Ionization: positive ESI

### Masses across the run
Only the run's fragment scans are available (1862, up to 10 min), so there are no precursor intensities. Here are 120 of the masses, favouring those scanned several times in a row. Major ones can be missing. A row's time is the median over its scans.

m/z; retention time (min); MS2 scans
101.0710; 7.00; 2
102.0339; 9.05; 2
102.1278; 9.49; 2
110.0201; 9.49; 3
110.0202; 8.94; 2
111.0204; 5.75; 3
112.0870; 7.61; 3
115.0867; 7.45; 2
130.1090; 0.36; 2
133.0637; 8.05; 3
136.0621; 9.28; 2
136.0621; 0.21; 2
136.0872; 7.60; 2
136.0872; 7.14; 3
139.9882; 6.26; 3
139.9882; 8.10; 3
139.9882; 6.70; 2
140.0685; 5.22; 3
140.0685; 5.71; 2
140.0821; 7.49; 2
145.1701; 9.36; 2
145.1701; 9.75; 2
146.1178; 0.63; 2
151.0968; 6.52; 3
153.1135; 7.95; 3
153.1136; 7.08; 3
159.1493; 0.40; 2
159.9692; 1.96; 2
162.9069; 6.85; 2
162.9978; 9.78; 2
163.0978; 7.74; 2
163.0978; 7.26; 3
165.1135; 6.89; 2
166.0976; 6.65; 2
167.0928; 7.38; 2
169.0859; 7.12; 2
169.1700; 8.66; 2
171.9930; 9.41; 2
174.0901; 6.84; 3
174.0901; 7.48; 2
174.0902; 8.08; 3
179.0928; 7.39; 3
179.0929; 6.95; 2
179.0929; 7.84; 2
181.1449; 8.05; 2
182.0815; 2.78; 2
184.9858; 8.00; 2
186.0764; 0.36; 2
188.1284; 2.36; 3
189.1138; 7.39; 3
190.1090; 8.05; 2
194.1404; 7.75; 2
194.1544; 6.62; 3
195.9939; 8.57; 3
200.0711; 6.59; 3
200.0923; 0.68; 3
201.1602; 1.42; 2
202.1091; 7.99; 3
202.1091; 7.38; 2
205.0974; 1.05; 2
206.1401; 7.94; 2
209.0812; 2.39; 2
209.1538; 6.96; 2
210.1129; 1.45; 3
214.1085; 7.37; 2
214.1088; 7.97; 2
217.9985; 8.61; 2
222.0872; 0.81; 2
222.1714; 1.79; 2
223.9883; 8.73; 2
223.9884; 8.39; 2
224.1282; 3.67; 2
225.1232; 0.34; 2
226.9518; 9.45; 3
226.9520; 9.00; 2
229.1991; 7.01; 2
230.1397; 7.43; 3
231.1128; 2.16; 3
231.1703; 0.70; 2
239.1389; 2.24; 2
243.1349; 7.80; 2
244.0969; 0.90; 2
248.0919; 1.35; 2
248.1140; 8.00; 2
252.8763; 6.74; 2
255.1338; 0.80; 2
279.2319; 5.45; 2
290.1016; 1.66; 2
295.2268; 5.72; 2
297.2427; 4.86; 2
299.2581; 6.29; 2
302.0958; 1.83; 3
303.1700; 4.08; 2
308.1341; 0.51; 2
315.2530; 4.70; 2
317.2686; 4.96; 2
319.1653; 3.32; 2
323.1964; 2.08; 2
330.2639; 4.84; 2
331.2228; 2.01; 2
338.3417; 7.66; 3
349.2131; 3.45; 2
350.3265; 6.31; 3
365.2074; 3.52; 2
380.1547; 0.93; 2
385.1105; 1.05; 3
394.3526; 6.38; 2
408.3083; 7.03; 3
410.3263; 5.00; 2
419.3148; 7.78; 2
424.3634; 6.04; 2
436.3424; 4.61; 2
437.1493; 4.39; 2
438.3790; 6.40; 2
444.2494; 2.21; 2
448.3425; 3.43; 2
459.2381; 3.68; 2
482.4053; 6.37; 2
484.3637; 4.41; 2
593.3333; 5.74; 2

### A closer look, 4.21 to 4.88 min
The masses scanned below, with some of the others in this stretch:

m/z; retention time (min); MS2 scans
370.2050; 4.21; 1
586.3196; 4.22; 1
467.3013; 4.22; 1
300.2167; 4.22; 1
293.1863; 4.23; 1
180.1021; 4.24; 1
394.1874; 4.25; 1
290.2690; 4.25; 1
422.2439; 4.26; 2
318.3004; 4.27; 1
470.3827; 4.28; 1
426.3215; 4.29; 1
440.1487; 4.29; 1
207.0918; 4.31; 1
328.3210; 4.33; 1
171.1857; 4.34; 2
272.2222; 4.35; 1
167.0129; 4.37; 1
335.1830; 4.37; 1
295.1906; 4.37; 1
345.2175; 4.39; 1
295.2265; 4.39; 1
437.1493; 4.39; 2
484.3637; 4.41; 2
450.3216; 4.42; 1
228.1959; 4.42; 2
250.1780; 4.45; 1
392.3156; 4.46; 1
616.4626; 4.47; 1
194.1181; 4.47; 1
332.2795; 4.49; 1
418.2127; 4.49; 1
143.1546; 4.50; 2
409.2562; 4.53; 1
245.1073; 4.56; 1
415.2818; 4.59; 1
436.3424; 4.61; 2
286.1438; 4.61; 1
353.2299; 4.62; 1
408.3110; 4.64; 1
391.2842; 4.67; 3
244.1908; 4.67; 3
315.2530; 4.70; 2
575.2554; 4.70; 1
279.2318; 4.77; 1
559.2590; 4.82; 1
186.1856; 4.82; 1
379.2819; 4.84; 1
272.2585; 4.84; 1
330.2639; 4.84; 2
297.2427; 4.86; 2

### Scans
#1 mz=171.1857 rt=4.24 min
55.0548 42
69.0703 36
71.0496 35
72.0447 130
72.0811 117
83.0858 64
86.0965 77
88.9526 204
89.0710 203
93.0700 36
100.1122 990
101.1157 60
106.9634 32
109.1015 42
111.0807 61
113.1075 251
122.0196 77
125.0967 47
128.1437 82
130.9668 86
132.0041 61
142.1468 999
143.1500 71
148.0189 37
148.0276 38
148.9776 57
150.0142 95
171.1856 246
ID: C10H23N2+; most likely C10H22N2 as [M+H]+. No structure assigned. (p = 0.87).
Ranked candidates for C10H22N2 [M+H]+: N,N,N',N'-tetraethylethene-1,2-diamine, CCN(C=CN(CC)CC)CC (15%) | not listed (85%)
Peaks: 171.1856 = C10H23N2+ precursor | 128.1437 = C8H18N+ loss of C2H5N | 113.1075 = C6H13N2+ loss of C4H10 | 100.1122 = C6H14N+ loss of C4H9N | 86.0965 = C5H12N+ loss of C5H11N | 83.0858 = C6H11+ loss of C4H12N2 | 72.0811 = C4H10N+ loss of C6H13N | 55.0548 = C4H7+

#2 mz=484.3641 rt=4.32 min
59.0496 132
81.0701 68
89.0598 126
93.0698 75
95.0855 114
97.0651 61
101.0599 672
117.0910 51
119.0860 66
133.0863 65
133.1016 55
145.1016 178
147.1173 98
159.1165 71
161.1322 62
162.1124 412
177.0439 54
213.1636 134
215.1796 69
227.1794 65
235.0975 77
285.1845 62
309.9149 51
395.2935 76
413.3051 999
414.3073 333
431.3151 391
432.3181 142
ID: The ion is C27H50NO6+. (p = 0.99). Likely class: Steroids and steroid derivatives.
Peaks: 431.3151 = C27H43O4+ loss of 2 H2O + NH3 | 413.3051 = C27H41O3+ | 235.0975 = C13H15O4+ | 227.1794 = C17H23+ | 215.1796 = C16H23+ | 213.1636 = C16H21+ | 162.1124 = C7H16NO3+ | 161.1322 = C12H17+ | 159.1165 = C12H15+ | 147.1173 = C11H15+ | 145.1016 = C11H13+ | 133.1016 = C10H13+ | 119.0860 = C9H11+ | 117.0910 = C6H13O2+ | 101.0599 = C5H9O2+ | 97.0651 = C6H9O+ | 95.0855 = C7H11+ | 93.0698 = C7H9+ | 81.0701 = C6H9+ | 59.0496 = C3H7O+

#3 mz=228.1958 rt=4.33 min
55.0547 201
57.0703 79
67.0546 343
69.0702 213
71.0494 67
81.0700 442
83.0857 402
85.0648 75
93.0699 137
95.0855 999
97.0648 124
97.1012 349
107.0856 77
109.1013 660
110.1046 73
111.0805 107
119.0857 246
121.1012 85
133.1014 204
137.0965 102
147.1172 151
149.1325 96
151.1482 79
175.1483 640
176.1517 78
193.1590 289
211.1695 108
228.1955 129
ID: The ion is C13H26NO2+. (p = 1.00). Likely class: Fatty Acyls.
Peaks: 228.1955 = C13H26NO2+ precursor | 211.1695 = C13H23O2+ loss of NH3 | 193.1590 = C13H21O+ loss of H2O + NH3 | 175.1483 = C13H19+ loss of 2 H2O + NH3 | 151.1482 = C11H19+ loss of C2H7NO2 | 149.1325 = C11H17+ | 147.1172 = C11H15+ | 133.1014 = C10H13+ | 121.1012 = C9H13+ | 119.0857 = C9H11+ | 111.0805 = C7H11O+ | 109.1013 = C8H13+ | 107.0856 = C8H11+ | 97.1012 = C7H13+ | 97.0648 = C6H9O+ | 95.0855 = C7H11+ | 93.0699 = C7H9+ | 85.0648 = C5H9O+ | 83.0857 = C6H11+ | 81.0700 = C6H9+ | 71.0494 = C4H7O+ | 69.0702 = C5H9+ | 67.0546 = C5H7+ | 57.0703 = C4H9+ | 55.0547 = C4H7+

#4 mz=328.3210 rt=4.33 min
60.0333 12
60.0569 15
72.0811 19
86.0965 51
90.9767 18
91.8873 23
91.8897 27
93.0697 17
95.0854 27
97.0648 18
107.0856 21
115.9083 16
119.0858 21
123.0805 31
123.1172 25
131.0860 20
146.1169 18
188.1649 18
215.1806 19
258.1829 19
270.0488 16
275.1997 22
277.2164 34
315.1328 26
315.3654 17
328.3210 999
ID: The ion is C20H42NO2+. (p = 0.93).
Peaks: 328.3210 = C20H42NO2+ precursor | 188.1649 = C10H22NO2+ | 146.1169 = C7H16NO2+ | 123.1172 = C9H15+ | 123.0805 = C8H11O+ | 119.0858 = C9H11+ | 107.0856 = C8H11+ | 97.0648 = C6H9O+ | 95.0854 = C7H11+ | 93.0697 = C7H9+ | 86.0965 = C5H12N+ | 72.0811 = C4H10N+

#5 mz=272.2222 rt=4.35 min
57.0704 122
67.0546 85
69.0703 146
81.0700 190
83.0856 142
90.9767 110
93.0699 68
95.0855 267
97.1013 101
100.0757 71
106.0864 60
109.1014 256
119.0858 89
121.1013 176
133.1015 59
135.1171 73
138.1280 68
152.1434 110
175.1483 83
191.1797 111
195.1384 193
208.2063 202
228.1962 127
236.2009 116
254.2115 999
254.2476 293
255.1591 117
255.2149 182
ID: Tentatively Gly-C13:0, CCCCCCCCCCCCC(=O)NCC(=O)O or a related isomer (C15H29NO3, [M+H]+). (p = 0.53).
Peaks: 254.2115 = C15H28NO2+ loss of H2O | 236.2009 = C15H26NO+ loss of 2 H2O | 228.1962 = C13H26NO2+ loss of C2H4O | 208.2063 = C14H26N+ loss of CH2O2 + H2O | 195.1384 = C12H19O2+ | 191.1797 = C14H23+ | 175.1483 = C13H19+ | 152.1434 = C10H18N+ | 138.1280 = C9H16N+ | 135.1171 = C10H15+ | 133.1015 = C10H13+ | 121.1013 = C9H13+ | 119.0858 = C9H11+ | 109.1014 = C8H13+ | 106.0864 = C4H12NO2+ | 100.0757 = C5H10NO+ | 97.1013 = C7H13+ | 95.0855 = C7H11+ | 93.0699 = C7H9+ | 83.0856 = C6H11+ | 81.0700 = C6H9+ | 69.0703 = C5H9+ | 67.0546 = C5H7+ | 57.0704 = C4H9+

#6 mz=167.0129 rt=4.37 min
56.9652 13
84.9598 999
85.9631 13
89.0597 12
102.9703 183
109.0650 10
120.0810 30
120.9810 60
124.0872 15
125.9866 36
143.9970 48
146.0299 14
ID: Likely inorganic or metal-containing ion. (p = 0.80)

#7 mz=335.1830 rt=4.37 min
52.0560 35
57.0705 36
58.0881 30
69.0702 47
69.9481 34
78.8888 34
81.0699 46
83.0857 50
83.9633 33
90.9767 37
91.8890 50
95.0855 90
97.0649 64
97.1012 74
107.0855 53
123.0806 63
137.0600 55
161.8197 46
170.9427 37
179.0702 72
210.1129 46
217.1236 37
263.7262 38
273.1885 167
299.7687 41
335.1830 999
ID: Ion formula probably C17H28NaO5+. This ion alone may not settle the call.

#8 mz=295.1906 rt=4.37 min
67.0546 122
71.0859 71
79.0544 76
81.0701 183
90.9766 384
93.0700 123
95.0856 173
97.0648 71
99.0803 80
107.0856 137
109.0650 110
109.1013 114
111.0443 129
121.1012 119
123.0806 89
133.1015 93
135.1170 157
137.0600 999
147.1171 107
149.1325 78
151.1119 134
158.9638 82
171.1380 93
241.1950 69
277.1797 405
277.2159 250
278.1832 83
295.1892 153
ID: Tentatively 6-Gingerol, CCCCCC(O)CC(=O)CCc1ccc(O)c(OC)c1 or a related isomer (C17H26O4, [M+H]+). (p = 0.63).
Ranked candidates for C17H26O4 [M+H]+: 6-Gingerol, CCCCCC(O)CC(=O)CCc1ccc(O)c(OC)c1 (18%) | Nordihydrocapsiate, COc1cc(COC(=O)CCCCCC(C)C)ccc1O (4%) | not listed (78%)
Peaks: 295.1892 = C17H27O4+ precursor | 277.1797 = C17H25O3+ loss of H2O | 171.1380 = C10H19O2+ | 151.1119 = C10H15O+ | 149.1325 = C11H17+ | 147.1171 = C11H15+ | 137.0600 = C8H9O2+ | 135.1170 = C10H15+ | 133.1015 = C10H13+ | 123.0806 = C8H11O+ | 121.1012 = C9H13+ | 111.0443 = C6H7O2+ | 109.1013 = C8H13+ | 109.0650 = C7H9O+ | 107.0856 = C8H11+ | 99.0803 = C6H11O+ | 97.0648 = C6H9O+ | 95.0856 = C7H11+ | 93.0700 = C7H9+ | 81.0701 = C6H9+ | 79.0544 = C6H7+ | 71.0859 = C5H11+ | 67.0546 = C5H7+

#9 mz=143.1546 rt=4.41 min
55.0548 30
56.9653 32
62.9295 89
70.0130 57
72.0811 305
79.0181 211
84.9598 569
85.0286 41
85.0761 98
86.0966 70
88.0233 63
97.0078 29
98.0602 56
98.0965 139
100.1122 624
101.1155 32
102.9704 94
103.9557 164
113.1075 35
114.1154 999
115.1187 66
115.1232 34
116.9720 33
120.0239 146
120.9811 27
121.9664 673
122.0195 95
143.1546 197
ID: C8H19N2+; most likely C8H18N2 as [M+H]+. No structure assigned. (p = 0.73).
Peaks: 143.1546 = C8H19N2+ precursor | 100.1122 = C6H14N+ loss of C2H5N | 98.0965 = C6H12N+ loss of C2H7N | 86.0966 = C5H12N+ loss of C3H7N | 85.0761 = C4H9N2+ loss of C4H10 | 72.0811 = C4H10N+ loss of C4H9N

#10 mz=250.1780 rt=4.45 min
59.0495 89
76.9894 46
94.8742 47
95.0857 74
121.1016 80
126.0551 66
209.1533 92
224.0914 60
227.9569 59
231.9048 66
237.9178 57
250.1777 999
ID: The ion is C13H25NNaO2+. This ion alone may not settle the call.

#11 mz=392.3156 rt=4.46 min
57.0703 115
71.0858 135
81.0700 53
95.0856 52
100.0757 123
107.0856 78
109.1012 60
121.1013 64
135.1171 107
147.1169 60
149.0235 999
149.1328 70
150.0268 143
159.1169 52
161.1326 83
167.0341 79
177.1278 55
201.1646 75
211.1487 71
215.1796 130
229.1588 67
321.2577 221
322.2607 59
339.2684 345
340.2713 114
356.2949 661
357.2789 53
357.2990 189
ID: Tentatively CC(CCC(N)=O)C1CCC2C3CCC4CC(O)CCC4(C)C3CC(O)C12C or a related isomer (C24H41NO3, [M+H]+). (p = 0.52). Likely class: Steroids and steroid derivatives.
Ranked candidates for C24H41NO3 [M+H]+: CC(CCC(N)=O)C1CCC2C3CCC4CC(O)CCC4(C)C3CC(O)C12C (38%) | CC(CCC(N)=O)C1CCC2C3C(O)CC4CC(O)CCC4(C)C3CCC12C (11%) | not listed (51%)
Peaks: 357.2789 = C24H37O2+ loss of H2O + NH3 | 356.2949 = C24H38NO+ loss of 2 H2O | 339.2684 = C24H35O+ loss of 2 H2O + NH3 | 321.2577 = C24H33+ | 215.1796 = C16H23+ | 211.1487 = C16H19+ | 201.1646 = C15H21+ | 177.1278 = C12H17O+ | 161.1326 = C12H17+ | 159.1169 = C12H15+ | 149.1328 = C11H17+ | 149.0235 = C8H5O3+ | 147.1169 = C11H15+ | 135.1171 = C10H15+ | 121.1013 = C9H13+ | 109.1012 = C8H13+ | 107.0856 = C8H11+ | 100.0757 = C5H10NO+ | 95.0856 = C7H11+ | 81.0700 = C6H9+ | 71.0858 = C5H11+ | 57.0703 = C4H9+

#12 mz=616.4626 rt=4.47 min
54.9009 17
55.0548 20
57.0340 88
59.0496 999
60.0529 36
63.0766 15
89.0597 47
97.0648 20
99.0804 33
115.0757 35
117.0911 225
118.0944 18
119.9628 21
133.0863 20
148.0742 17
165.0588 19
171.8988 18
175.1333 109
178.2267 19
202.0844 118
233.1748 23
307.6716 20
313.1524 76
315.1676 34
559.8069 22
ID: [M+NH4]+ of C30H62O11; best candidate, uncertain: PPG (10), CC(O)COC(C)COC(C)COC(C)COC(C)COC(C)COC(C)COC(C)COC(C)COC(C)CO. (p = 0.64). Likely class: Organooxygen compounds.
Ranked candidates for C30H62O11 [M+NH4]+: PPG (10), CC(O)COC(C)COC(C)COC(C)COC(C)COC(C)COC(C)COC(C)COC(C)COC(C)CO (64%) | CC(O)COC(C)COC(C)COC(C)COC(C)COCC(C)OCC(C)OCC(C)OCC(C)OCC(C)O (9%) | not listed (27%)
Peaks: 175.1333 = C9H19O3+ | 117.0911 = C6H13O2+ | 89.0597 = C4H9O2+ | 59.0496 = C3H7O+ | 57.0340 = C3H5O+

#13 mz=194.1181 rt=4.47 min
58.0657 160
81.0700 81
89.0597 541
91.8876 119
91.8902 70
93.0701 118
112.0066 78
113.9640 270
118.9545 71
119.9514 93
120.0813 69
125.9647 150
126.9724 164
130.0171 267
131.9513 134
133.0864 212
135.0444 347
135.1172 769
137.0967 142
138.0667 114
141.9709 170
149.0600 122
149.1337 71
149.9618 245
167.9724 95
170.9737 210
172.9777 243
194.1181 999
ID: Ion formula probably C11H16NO2+. The call may need more than this one scan.

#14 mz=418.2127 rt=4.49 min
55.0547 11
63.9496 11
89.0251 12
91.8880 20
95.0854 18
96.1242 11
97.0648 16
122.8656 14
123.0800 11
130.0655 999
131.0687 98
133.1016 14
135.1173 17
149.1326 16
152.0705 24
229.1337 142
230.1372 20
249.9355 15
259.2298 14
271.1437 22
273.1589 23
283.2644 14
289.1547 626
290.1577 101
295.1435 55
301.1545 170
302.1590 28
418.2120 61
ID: C25H28N3O3+; most likely C25H27N3O3 as [M+H]+. No structure assigned. (p = 0.89).
Peaks: 418.2120 = C25H28N3O3+ precursor | 301.1545 = C17H21N2O3+ | 295.1435 = C18H19N2O2+ | 289.1547 = C16H21N2O3+ | 229.1337 = C14H17N2O+ | 130.0655 = C9H8N+

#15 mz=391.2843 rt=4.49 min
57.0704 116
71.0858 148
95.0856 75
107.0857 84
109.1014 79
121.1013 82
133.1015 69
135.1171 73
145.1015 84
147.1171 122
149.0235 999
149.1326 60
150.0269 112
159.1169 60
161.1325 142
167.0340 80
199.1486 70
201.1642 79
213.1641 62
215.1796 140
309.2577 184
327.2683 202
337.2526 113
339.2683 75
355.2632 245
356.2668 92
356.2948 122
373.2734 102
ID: The ion is C24H39O4+. (p = 1.00). Likely class: Steroids and steroid derivatives.
Peaks: 373.2734 = C24H37O3+ loss of H2O | 355.2632 = C24H35O2+ loss of 2 H2O | 337.2526 = C24H33O+ loss of 3 H2O | 327.2683 = C23H35O+ loss of CH2O2 + H2O | 309.2577 = C23H33+ | 215.1796 = C16H23+ | 213.1641 = C16H21+ | 201.1642 = C15H21+ | 199.1486 = C15H19+ | 167.0340 = C8H7O4+ | 161.1325 = C12H17+ | 159.1169 = C12H15+ | 149.1326 = C11H17+ | 149.0235 = C8H5O3+ | 147.1171 = C11H15+ | 145.1015 = C11H13+ | 135.1171 = C10H15+ | 133.1015 = C10H13+ | 121.1013 = C9H13+ | 109.1014 = C8H13+ | 107.0857 = C8H11+ | 95.0856 = C7H11+ | 71.0858 = C5H11+ | 57.0704 = C4H9+

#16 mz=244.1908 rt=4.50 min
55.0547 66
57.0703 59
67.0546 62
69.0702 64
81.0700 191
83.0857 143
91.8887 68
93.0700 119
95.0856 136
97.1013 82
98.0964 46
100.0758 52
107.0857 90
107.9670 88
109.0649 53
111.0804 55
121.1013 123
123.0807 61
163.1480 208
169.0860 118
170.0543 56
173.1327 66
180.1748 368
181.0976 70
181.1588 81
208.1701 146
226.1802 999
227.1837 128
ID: C13H26NO3+; most likely C13H25NO3 as [M+H]+. No structure assigned. (p = 0.95). Likely class: Fatty Acyls.
Ranked candidates for C13H25NO3 [M+H]+: 13-amino-13-oxotridecanoic acid, NC(=O)CCCCCCCCCCCC(=O)O (in silico) (21%) | not listed (79%)
Peaks: 226.1802 = C13H24NO2+ loss of H2O | 208.1701 = C13H22NO+ loss of 2 H2O | 181.1588 = C12H21O+ loss of CH5NO2 | 180.1748 = C12H22N+ loss of CH2O2 + H2O | 173.1327 = C13H17+ | 163.1480 = C12H19+ | 123.0807 = C8H11O+ | 121.1013 = C9H13+ | 111.0804 = C7H11O+ | 109.0649 = C7H9O+ | 107.0857 = C8H11+ | 100.0758 = C5H10NO+ | 98.0964 = C6H12N+ | 97.1013 = C7H13+ | 95.0856 = C7H11+ | 93.0700 = C7H9+ | 83.0857 = C6H11+ | 81.0700 = C6H9+ | 69.0702 = C5H9+ | 67.0546 = C5H7+ | 57.0703 = C4H9+ | 55.0547 = C4H7+

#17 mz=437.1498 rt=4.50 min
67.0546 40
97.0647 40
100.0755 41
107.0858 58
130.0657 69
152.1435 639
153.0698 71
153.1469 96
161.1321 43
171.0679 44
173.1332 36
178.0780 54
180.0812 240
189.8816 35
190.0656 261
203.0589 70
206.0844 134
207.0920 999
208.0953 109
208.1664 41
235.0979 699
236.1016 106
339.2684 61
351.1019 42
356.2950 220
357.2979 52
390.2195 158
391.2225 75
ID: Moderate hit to Losartan carboxylic acid, CCCCc1nc(Cl)c(C(=O)O)n1Cc1ccc(-c2ccccc2-c2nn[nH]n2)cc1; C22H21ClN6O2 as [M+H]+. The formula is firmer than the structure. (Benzene and substituted derivatives).
Peaks: 235.0979 = C14H11N4+ | 207.0920 = C14H11N2+ | 206.0844 = C14H10N2+• | 203.0589 = C8H12ClN2O2+ | 190.0656 = C14H8N+ | 180.0812 = C13H10N+ | 171.0679 = C8H12ClN2+ | 153.0698 = C12H9+

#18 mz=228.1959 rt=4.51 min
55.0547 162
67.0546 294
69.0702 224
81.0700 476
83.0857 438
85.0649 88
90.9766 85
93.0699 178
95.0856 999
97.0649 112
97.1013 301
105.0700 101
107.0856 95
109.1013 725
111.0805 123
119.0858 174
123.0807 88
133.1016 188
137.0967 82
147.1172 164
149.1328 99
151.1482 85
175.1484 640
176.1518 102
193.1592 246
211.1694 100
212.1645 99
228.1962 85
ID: The ion is C13H26NO2+. (p = 1.00). Likely class: Fatty Acyls.
Peaks: 228.1962 = C13H26NO2+ precursor | 212.1645 = C12H22NO2+ loss of CH4 | 211.1694 = C13H23O2+ loss of NH3 | 193.1592 = C13H21O+ loss of H2O + NH3 | 175.1484 = C13H19+ loss of 2 H2O + NH3 | 151.1482 = C11H19+ loss of C2H7NO2 | 149.1328 = C11H17+ | 147.1172 = C11H15+ | 133.1016 = C10H13+ | 123.0807 = C8H11O+ | 119.0858 = C9H11+ | 111.0805 = C7H11O+ | 109.1013 = C8H13+ | 107.0856 = C8H11+ | 105.0700 = C8H9+ | 97.1013 = C7H13+ | 97.0649 = C6H9O+ | 95.0856 = C7H11+ | 93.0699 = C7H9+ | 85.0649 = C5H9O+ | 83.0857 = C6H11+ | 81.0700 = C6H9+ | 69.0702 = C5H9+ | 67.0546 = C5H7+ | 55.0547 = C4H7+

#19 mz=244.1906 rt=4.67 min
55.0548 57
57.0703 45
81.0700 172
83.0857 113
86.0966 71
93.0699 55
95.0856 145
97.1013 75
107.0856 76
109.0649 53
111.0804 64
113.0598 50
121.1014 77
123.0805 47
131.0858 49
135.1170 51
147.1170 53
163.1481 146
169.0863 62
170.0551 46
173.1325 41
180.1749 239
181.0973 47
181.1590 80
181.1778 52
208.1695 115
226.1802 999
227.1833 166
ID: C13H26NO3+; most likely C13H25NO3 as [M+H]+. No structure assigned. (p = 0.95). Likely class: Fatty Acyls.
Ranked candidates for C13H25NO3 [M+H]+: 13-amino-13-oxotridecanoic acid, NC(=O)CCCCCCCCCCCC(=O)O (in silico) (21%) | not listed (79%)
Peaks: 226.1802 = C13H24NO2+ loss of H2O | 208.1695 = C13H22NO+ loss of 2 H2O | 181.1590 = C12H21O+ loss of CH5NO2 | 180.1749 = C12H22N+ loss of CH2O2 + H2O | 173.1325 = C13H17+ | 163.1481 = C12H19+ | 147.1170 = C11H15+ | 135.1170 = C10H15+ | 131.0858 = C10H11+ | 123.0805 = C8H11O+ | 121.1014 = C9H13+ | 113.0598 = C6H9O2+ | 111.0804 = C7H11O+ | 109.0649 = C7H9O+ | 107.0856 = C8H11+ | 97.1013 = C7H13+ | 95.0856 = C7H11+ | 93.0699 = C7H9+ | 86.0966 = C5H12N+ | 83.0857 = C6H11+ | 81.0700 = C6H9+ | 57.0703 = C4H9+ | 55.0548 = C4H7+

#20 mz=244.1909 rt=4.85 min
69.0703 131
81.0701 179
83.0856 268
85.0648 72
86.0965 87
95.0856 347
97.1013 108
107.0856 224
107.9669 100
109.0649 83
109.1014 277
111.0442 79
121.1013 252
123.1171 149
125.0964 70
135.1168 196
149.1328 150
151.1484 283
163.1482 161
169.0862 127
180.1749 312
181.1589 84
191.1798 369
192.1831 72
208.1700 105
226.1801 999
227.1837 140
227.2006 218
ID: The ion is C13H26NO3+. (p = 0.93).
Peaks: 226.1801 = C13H24NO2+ loss of H2O | 208.1700 = C13H22NO+ loss of 2 H2O | 181.1589 = C12H21O+ loss of CH5NO2 | 180.1749 = C12H22N+ loss of CH2O2 + H2O | 163.1482 = C12H19+ | 151.1484 = C11H19+ loss of C2H7NO3 | 149.1328 = C11H17+ | 135.1168 = C10H15+ | 125.0964 = C8H13O+ | 123.1171 = C9H15+ | 121.1013 = C9H13+ | 111.0442 = C6H7O2+ | 109.1014 = C8H13+ | 109.0649 = C7H9O+ | 107.0856 = C8H11+ | 97.1013 = C7H13+ | 95.0856 = C7H11+ | 86.0965 = C5H12N+ | 85.0648 = C5H9O+ | 83.0856 = C6H11+ | 81.0701 = C6H9+ | 69.0703 = C5H9+

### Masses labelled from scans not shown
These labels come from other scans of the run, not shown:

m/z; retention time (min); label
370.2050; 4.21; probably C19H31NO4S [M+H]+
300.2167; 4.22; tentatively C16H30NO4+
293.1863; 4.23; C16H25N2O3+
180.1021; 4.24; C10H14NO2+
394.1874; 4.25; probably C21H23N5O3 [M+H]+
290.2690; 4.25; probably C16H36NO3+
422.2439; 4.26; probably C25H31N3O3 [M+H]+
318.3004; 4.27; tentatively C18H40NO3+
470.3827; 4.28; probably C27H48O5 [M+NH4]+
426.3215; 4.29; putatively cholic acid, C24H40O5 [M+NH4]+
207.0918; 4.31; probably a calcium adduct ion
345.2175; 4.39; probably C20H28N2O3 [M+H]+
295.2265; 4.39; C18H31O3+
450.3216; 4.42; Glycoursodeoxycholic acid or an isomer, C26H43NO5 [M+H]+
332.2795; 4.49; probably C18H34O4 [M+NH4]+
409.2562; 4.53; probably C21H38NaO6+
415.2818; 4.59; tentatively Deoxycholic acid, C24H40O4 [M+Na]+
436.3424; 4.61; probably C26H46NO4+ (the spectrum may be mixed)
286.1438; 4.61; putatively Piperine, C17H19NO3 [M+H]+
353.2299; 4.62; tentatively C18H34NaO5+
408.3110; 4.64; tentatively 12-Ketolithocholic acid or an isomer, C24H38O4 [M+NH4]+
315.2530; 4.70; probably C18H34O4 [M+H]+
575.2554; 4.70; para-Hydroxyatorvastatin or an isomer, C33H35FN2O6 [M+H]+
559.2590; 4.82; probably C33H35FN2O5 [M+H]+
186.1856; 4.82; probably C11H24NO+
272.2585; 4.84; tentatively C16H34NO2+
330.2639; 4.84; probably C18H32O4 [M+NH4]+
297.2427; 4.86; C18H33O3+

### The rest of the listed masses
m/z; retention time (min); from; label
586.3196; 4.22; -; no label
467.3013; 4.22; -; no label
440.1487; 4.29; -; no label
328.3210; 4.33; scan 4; C20H42NO2+
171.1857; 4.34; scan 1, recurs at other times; probably C10H22N2 [M+H]+ (perhaps background, or a peak's tail)
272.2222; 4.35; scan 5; tentatively Gly-C13:0 or an isomer, C15H29NO3 [M+H]+
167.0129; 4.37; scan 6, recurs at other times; probably an inorganic or metal-containing ion (perhaps background, or a peak's tail)
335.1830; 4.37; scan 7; tentatively C17H28NaO5+
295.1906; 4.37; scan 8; tentatively 6-Gingerol or an isomer, C17H26O4 [M+H]+
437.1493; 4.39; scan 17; tentatively Losartan carboxylic acid or an isomer, C22H21ClN6O2 [M+H]+
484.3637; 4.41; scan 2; C27H50NO6+
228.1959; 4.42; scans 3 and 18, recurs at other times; C13H26NO2+ (perhaps background, or a peak's tail)
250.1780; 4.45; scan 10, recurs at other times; probably C13H25NNaO2+ (perhaps background, or a peak's tail)
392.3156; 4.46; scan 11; tentatively CC(CCC(N)=O)C1CCC2C3CCC4CC(O)CCC4(C)C3CC(O)C12C or an isomer, C24H41NO3 [M+H]+
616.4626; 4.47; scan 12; tentatively PPG (10), C30H62O11 [M+NH4]+, usually a lab contaminant
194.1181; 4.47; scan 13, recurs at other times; tentatively C11H16NO2+ (perhaps background, or a peak's tail)
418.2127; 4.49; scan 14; probably C25H27N3O3 [M+H]+
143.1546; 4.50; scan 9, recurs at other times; probably C8H18N2 [M+H]+ (perhaps background, or a peak's tail)
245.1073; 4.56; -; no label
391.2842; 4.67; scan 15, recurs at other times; C24H39O4+ (perhaps background, or a peak's tail)
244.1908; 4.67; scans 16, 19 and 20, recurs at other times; probably C13H25NO3 [M+H]+ (perhaps background, or a peak's tail)
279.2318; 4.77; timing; probably [M+H-2H2O]+ of the molecule that gives 315.2530 (C18H34O4)
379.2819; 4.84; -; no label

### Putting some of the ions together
- At 4.70 min, 2 masses probably come from one molecule, C18H34O4: 315.2530 [M+H]+ and 279.2318 [M+H-2H2O]+.